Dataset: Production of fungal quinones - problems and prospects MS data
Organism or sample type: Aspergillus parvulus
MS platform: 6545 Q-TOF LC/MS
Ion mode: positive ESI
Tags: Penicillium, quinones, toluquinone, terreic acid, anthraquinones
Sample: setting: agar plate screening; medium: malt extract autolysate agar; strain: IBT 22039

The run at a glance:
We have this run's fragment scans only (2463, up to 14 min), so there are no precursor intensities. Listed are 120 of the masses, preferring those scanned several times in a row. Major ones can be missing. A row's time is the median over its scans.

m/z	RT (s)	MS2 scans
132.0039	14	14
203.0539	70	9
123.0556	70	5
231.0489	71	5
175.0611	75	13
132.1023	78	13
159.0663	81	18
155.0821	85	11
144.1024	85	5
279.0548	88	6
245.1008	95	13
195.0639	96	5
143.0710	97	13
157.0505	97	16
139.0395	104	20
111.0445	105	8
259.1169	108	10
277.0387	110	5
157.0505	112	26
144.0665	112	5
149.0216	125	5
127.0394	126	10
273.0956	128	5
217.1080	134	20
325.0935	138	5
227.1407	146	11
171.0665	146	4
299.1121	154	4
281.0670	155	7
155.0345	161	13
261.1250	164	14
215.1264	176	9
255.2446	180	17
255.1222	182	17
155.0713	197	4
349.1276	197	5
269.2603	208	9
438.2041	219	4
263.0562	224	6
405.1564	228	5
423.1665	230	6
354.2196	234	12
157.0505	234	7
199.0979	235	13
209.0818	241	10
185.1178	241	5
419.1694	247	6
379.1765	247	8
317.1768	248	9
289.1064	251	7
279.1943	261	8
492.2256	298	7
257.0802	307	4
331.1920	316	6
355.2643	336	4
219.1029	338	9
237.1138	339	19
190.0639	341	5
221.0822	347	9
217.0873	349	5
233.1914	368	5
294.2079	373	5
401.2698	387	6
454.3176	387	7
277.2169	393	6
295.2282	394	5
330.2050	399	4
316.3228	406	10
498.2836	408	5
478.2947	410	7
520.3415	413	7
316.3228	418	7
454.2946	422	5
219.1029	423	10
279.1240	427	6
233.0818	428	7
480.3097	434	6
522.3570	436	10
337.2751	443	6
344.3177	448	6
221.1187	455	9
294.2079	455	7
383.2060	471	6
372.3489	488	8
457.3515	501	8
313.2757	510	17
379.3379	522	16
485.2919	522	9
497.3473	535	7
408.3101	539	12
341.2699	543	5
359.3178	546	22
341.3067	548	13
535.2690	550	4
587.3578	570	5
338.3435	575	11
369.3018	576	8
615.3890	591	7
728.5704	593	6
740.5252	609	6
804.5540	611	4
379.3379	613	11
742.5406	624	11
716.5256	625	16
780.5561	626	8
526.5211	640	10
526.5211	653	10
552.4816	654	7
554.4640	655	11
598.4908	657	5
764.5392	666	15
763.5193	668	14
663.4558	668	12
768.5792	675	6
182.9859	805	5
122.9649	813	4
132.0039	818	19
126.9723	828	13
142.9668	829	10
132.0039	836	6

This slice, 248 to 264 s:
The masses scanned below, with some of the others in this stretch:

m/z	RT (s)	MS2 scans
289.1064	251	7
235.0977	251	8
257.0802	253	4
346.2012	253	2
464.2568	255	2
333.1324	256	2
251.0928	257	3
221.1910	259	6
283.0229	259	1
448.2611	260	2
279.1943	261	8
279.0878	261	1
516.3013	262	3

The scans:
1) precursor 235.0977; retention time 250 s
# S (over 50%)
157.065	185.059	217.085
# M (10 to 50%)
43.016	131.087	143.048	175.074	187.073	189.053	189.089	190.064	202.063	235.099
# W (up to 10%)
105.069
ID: C13H15O4+; most likely C13H14O4 as [M+H]+. No structure assigned.
Assigned peaks: m/z 105.069 C8H9+ | m/z 143.048 C10H7O+ | m/z 175.074 C11H11O2+ | m/z 185.059 C12H9O2+ | m/z 189.053 C11H9O3+ | m/z 189.089 C12H13O2+ | m/z 217.085 C13H13O3+

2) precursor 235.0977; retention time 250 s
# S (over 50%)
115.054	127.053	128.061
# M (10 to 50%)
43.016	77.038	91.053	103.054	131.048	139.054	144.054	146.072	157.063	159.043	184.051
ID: The ion is C13H15O4+.
Assigned peaks: m/z 77.038 C6H5+ | m/z 91.053 C7H7+ | m/z 103.054 C8H7+ | m/z 115.054 C9H7+ | m/z 127.053 C10H7+ | m/z 128.061 C10H8+• | m/z 131.048 C9H7O+ | m/z 139.054 C11H7+ | m/z 146.072 C10H10O+• | m/z 157.063 C11H9O+ | m/z 159.043 C10H7O2+ | m/z 184.051 C12H8O2+•

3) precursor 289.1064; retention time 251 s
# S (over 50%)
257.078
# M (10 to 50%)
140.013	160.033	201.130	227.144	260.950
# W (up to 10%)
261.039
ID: Tentative composition C14H18NaO5+.
Assigned peaks: m/z 257.078 C13H14NaO4+

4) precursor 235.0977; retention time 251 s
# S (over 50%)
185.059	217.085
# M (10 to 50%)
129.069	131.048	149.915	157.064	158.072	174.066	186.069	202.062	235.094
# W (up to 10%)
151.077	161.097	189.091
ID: C13H15O4+; most likely C13H14O4 as [M+H]+. No structure assigned.
Assigned peaks: m/z 129.069 C10H9+ | m/z 131.048 C9H7O+ | m/z 157.064 C11H9O+ | m/z 158.072 C11H10O+• | m/z 174.066 C11H10O2+• | m/z 185.059 C12H9O2+ | m/z 189.091 C12H13O2+ | m/z 202.062 C12H10O3+• | m/z 217.085 C13H13O3+ | m/z 235.094 C13H15O4+ (precursor)

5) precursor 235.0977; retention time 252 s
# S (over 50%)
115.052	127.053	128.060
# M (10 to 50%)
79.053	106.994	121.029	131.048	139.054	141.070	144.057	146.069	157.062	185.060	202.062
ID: C13H15O4+; most likely C13H14O4 as [M+H]+. No structure assigned. This scan alone may not settle the call.
Assigned peaks: m/z 79.053 C6H7+ | m/z 127.053 C10H7+ | m/z 128.060 C10H8+• | m/z 131.048 C9H7O+ | m/z 139.054 C11H7+ | m/z 141.070 C11H9+

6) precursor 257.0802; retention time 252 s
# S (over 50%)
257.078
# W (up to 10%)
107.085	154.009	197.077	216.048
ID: Tentative composition C13H14NaO4+. This ion alone may not settle the call.

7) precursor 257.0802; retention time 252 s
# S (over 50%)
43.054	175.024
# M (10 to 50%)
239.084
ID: Tentative composition C13H14NaO4+. This ion alone may not settle the call. Much of the strong signal is not assigned to this ion.

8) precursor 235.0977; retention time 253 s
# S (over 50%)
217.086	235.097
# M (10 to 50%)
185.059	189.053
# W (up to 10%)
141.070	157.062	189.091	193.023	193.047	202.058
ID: Candidate ion formulas, none certain: C13H15O4+, score 0.96. The first would be C13H14O4 as [M+H]+. Assuming C13H15O4+: fragment formulas: 217.086 C13H13O3+, 193.047 C10H9O4+, 189.053 C11H9O3+, 185.059 C12H9O2+. Neutral losses: C2H6O to 189.053.

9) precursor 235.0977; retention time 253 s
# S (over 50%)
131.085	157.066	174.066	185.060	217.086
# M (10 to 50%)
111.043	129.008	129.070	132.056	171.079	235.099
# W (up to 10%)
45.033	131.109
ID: C13H15O4+; most likely C13H14O4 as [M+H]+. No structure assigned.

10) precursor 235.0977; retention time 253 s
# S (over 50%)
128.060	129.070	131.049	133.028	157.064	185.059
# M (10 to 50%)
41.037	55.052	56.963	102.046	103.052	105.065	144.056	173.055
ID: The ion is C13H15O4+.
Assigned peaks: m/z 102.046 C8H6+• | m/z 129.070 C10H9+ | m/z 131.049 C9H7O+ | m/z 133.028 C8H5O2+ | m/z 144.056 C10H8O+• | m/z 157.064 C11H9O+ | m/z 185.059 C12H9O2+

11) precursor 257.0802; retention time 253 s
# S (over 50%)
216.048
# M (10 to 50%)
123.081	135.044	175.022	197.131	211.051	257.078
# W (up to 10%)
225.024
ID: The ion is C13H14NaO4+. This ion alone may not settle the call. Much of the strong signal is not assigned to this ion.

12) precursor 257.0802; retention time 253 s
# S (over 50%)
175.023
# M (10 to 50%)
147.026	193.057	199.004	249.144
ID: The ion is C13H14NaO4+. This ion alone may not settle the call. Much of the strong signal is not assigned to this ion.

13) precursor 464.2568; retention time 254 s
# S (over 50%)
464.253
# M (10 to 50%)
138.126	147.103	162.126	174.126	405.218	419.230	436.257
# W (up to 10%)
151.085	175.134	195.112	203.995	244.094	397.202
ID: C27H34N3O4+; most likely C27H33N3O4 as [M+H]+. No structure assigned.
Candidates for C27H33N3O4 [M+H]+, with the chance of each: Paraherquamide b, CN1C(=O)C23CCCN2CC12CC1(C(=O)Nc4c1ccc1c4OC=CC(C)(C)O1)C(C)(C)C2C3: 31% | CC1CCN2CC34CC5(C(O)=Nc6c5ccc5c6OC=CC(C)(C)O5)C(C)(C)C3CC12C(O)=N4: 5% | C=C1COc2ccc3c(c2OC1)NC(=O)C31CC23CN4CCCCC4(CC2C1(C)C)C(=O)N3C: 5% | Peniciherquamide A, CC1CCN2CC34CC5(C(O)=Nc6c5ccc5c6C(=O)CC(C)(C)O5)C(C)(C)C3CC12C(O)=N4: 3% | not listed: 56%
Assigned peaks: m/z 138.126 C9H16N+ | m/z 147.103 C10H13N+• | m/z 151.085 C8H11N2O+ | m/z 162.126 C11H16N+ | m/z 174.126 C12H16N+ | m/z 175.134 C12H17N+• | m/z 195.112 C10H15N2O2+ | m/z 244.094 C14H14NO3+ | m/z 419.230 C26H31N2O3+ | m/z 436.257 C26H34N3O3+ | m/z 464.253 C27H34N3O4+ (precursor)

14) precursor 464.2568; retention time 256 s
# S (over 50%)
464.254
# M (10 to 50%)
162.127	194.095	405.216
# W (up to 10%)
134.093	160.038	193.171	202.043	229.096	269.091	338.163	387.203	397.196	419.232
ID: Tentative composition C27H34N3O4+.
Candidates for C27H33N3O4 [M+H]+, with the chance of each: Paraherquamide b, CN1C(=O)C23CCCN2CC12CC1(C(=O)Nc4c1ccc1c4OC=CC(C)(C)O1)C(C)(C)C2C3: 38% | not listed: 62%
Assigned peaks: m/z 160.038 C9H6NO2+ | m/z 162.127 C11H16N+ | m/z 194.095 C14H12N+ | m/z 229.096 C13H13N2O2+ | m/z 269.091 C15H13N2O3+ | m/z 338.163 C25H22O+• | m/z 387.203 C25H27N2O2+ | m/z 397.196 C22H27N3O4+• | m/z 405.216 C25H29N2O3+ | m/z 419.232 C26H31N2O3+ | m/z 464.254 C27H34N3O4+ (precursor)

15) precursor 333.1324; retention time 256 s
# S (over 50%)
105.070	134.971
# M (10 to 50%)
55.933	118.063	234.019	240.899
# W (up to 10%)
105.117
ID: Fragments with one fitting formula: 118.063 C8H8N+, 105.070 C8H9+.

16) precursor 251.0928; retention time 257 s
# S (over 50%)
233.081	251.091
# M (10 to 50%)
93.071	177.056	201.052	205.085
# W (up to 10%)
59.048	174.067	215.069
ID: Tentatively Citrinin, CC1=C2C(=COC(C)C2C)C(=O)C(C(=O)O)=C1O (C13H14O5, [M+H]+).

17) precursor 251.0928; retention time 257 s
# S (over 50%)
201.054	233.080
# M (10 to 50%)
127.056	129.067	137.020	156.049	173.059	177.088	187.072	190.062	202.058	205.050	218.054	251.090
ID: Tentative composition C13H15O5+.
Assigned peaks: m/z 173.059 C11H9O2+ | m/z 190.062 C11H10O3+• | m/z 201.054 C12H9O3+ | m/z 233.080 C13H13O4+ | m/z 251.090 C13H15O5+ (precursor)

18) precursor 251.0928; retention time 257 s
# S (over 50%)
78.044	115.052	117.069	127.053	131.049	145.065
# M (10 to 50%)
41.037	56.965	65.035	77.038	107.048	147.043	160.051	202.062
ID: Tentative composition C13H15O5+.
Assigned peaks: m/z 77.038 C6H5+ | m/z 107.048 C7H7O+ | m/z 115.052 C9H7+ | m/z 117.069 C9H9+ | m/z 127.053 C10H7+ | m/z 131.049 C9H7O+ | m/z 147.043 C9H7O2+ | m/z 160.051 C10H8O2+•

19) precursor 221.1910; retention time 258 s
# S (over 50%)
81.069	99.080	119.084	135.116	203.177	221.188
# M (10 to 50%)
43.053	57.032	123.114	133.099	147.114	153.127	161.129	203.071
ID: The ion is C15H25O+.
Candidates for C15H24O [M+H]+, with the chance of each: Cyperol, C=C(C)C1CCC2(C)CCC(O)C(C)=C2C1: 9% | Nootkatol, C=C(C)C1CCC2=CC(O)CC(C)C2(C)C1: 5% | C=C(C)C1CCC(C)=C2C(O)CC(C)C2C1: 3% | not listed: 83%
Assigned peaks: m/z 43.053 C3H7+ | m/z 81.069 C6H9+ | m/z 99.080 C6H11O+ | m/z 119.084 C9H11+ | m/z 135.116 C10H15+ | m/z 153.127 C10H17O+ | m/z 221.188 C15H25O+ (precursor)

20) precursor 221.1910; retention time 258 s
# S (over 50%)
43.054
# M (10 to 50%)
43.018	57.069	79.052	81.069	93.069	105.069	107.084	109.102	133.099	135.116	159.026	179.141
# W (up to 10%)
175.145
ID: The ion is C15H25O+.
Candidates for C15H24O [M+H]+, with the chance of each: Dihydronootkatone, C=C(C)C1CCC2CC(=O)CC(C)C2(C)C1: 12% | b-Caryophyllene oxide, C=C1CCC2OC2(C)CCC2C1CC2(C)C: 10% | Khusimol, C=C1C2CCC(CO)C23CCC(C3)C1(C)C: 9% | not listed: 69%
Assigned peaks: m/z 43.018 C2H3O+ | m/z 43.054 C3H7+ | m/z 57.069 C4H9+ | m/z 81.069 C6H9+ | m/z 93.069 C7H9+ | m/z 105.069 C8H9+ | m/z 107.084 C8H11+ | m/z 135.116 C10H15+ | m/z 179.141 C12H19O+

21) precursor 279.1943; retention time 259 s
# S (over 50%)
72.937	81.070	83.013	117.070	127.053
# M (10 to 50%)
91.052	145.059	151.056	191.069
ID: Fragments with one fitting formula: 117.070 C9H9+, 83.013 C4H3O2+, 81.070 C6H9+.

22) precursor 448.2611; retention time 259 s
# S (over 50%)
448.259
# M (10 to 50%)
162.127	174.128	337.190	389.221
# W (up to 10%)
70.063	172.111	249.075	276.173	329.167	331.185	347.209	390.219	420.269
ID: C27H34N3O3+; most likely C27H33N3O3 as [M+H]+. No structure assigned. This scan alone may not settle the call.
Assigned peaks: m/z 162.127 C11H16N+ | m/z 172.111 C12H14N+ | m/z 174.128 C12H16N+ | m/z 276.173 C20H22N+ | m/z 337.190 C21H25N2O2+ | m/z 347.209 C23H27N2O+ | m/z 389.221 C25H29N2O2+ | m/z 448.259 C27H34N3O3+ (precursor)

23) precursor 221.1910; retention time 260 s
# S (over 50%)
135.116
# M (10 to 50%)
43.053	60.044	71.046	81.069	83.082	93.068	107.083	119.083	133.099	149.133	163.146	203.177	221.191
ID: The ion is C15H25O+.

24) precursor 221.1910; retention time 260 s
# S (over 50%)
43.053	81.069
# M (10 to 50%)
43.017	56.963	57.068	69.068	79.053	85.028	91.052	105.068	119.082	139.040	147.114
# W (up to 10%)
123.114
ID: The ion is C15H25O+.
Candidates for C15H24O [M+H]+, with the chance of each: beta-SANTALOL, C=C1C2CCC(C2)C1(C)CCC=C(C)CO: 11% | b-Caryophyllene oxide, C=C1CCC2OC2(C)CCC2C1CC2(C)C: 4% | CC(=CCCC1(C)C2CC=C(C)C1C2)CO: 3% | not listed: 82%
Assigned peaks: m/z 43.017 C2H3O+ | m/z 43.053 C3H7+ | m/z 81.069 C6H9+ | m/z 105.068 C8H9+

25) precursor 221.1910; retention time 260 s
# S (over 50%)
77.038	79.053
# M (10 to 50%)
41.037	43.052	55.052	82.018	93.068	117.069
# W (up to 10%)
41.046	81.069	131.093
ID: C15H25O+; most likely C15H24O as [M+H]+. No structure assigned.
Candidates for C15H24O [M+H]+, with the chance of each: 2,6-di-tert-butyl-4-methylphenol, Cc1cc(C(C)(C)C)c(O)c(C(C)(C)C)c1: 13% | pentadeca-8,11,13-trien-2-one, CC=CC=CCC=CCCCCCC(C)=O: 5% | not listed: 82%
Assigned peaks: m/z 77.038 C6H5+ | m/z 79.053 C6H7+ | m/z 81.069 C6H9+ | m/z 93.068 C7H9+ | m/z 117.069 C9H9+

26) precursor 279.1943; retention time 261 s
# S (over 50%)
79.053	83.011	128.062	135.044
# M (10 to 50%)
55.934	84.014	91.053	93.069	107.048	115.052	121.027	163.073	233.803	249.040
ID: Fragments with one fitting formula: 93.069 C7H9+, 91.053 C7H7+, 79.053 C6H7+.

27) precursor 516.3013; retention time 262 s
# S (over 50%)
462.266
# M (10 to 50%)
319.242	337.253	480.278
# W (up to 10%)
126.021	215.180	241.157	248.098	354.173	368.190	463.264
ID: C26H46NO7S+; most likely C26H45NO7S as [M+H]+. No structure assigned.
Assigned peaks: m/z 126.021 C2H8NO3S+ | m/z 241.157 C17H21O+ | m/z 319.242 C21H35S+ | m/z 337.253 C21H37OS+ | m/z 354.173 C18H28NO4S+ | m/z 462.266 C26H40NO4S+

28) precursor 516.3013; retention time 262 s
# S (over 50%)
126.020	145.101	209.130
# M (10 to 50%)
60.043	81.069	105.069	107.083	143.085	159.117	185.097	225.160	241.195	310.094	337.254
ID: The ion is C26H46NO7S+. Likely class: Steroids and steroid derivatives.
Candidates for C26H45NO7S [M+H]+, with the chance of each: CC(CCC(=O)NCCS(=O)(=O)O)C1CCC2C3(O)CCC4CC(O)CCC4(C)C3CC(O)C12C: 10% | CC(CC(=O)NCCS(=O)(=O)O)CC1CCC2C3C(O)CC4CC(O)CCC4(C)C3CC(O)C12C: 4% | taurohyocholic acid, CC(CCC(=O)NCCS(=O)(=O)O)C1CCC2C3C(O)C(O)C4CC(O)CCC4(C)C3CCC12C: 4% | not listed: 82%
Assigned peaks: m/z 81.069 C6H9+ | m/z 105.069 C8H9+ | m/z 126.020 C2H8NO3S+ | m/z 143.085 C11H11+ | m/z 145.101 C11H13+ | m/z 159.117 C12H15+ | m/z 209.130 C16H17+ | m/z 310.094 C11H20NO7S+ | m/z 337.254 C21H37OS+

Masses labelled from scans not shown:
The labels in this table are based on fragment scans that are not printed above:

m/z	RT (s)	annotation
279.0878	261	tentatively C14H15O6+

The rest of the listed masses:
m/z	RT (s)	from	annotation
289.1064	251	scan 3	tentatively C14H18NaO5+
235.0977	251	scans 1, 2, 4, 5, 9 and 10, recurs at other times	probably C13H14O4 [M+H]+ (perhaps background, or a peak's tail)
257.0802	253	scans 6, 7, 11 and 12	tentatively C13H14NaO4+
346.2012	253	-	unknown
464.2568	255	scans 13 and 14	probably C27H33N3O4 [M+H]+
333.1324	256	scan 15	unknown
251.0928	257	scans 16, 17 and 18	tentatively Citrinin, C13H14O5 [M+H]+
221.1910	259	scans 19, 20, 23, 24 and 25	probably C15H24O [M+H]+
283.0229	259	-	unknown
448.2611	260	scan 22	probably C27H33N3O3 [M+H]+
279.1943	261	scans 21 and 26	unknown
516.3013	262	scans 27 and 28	probably C26H45NO7S [M+H]+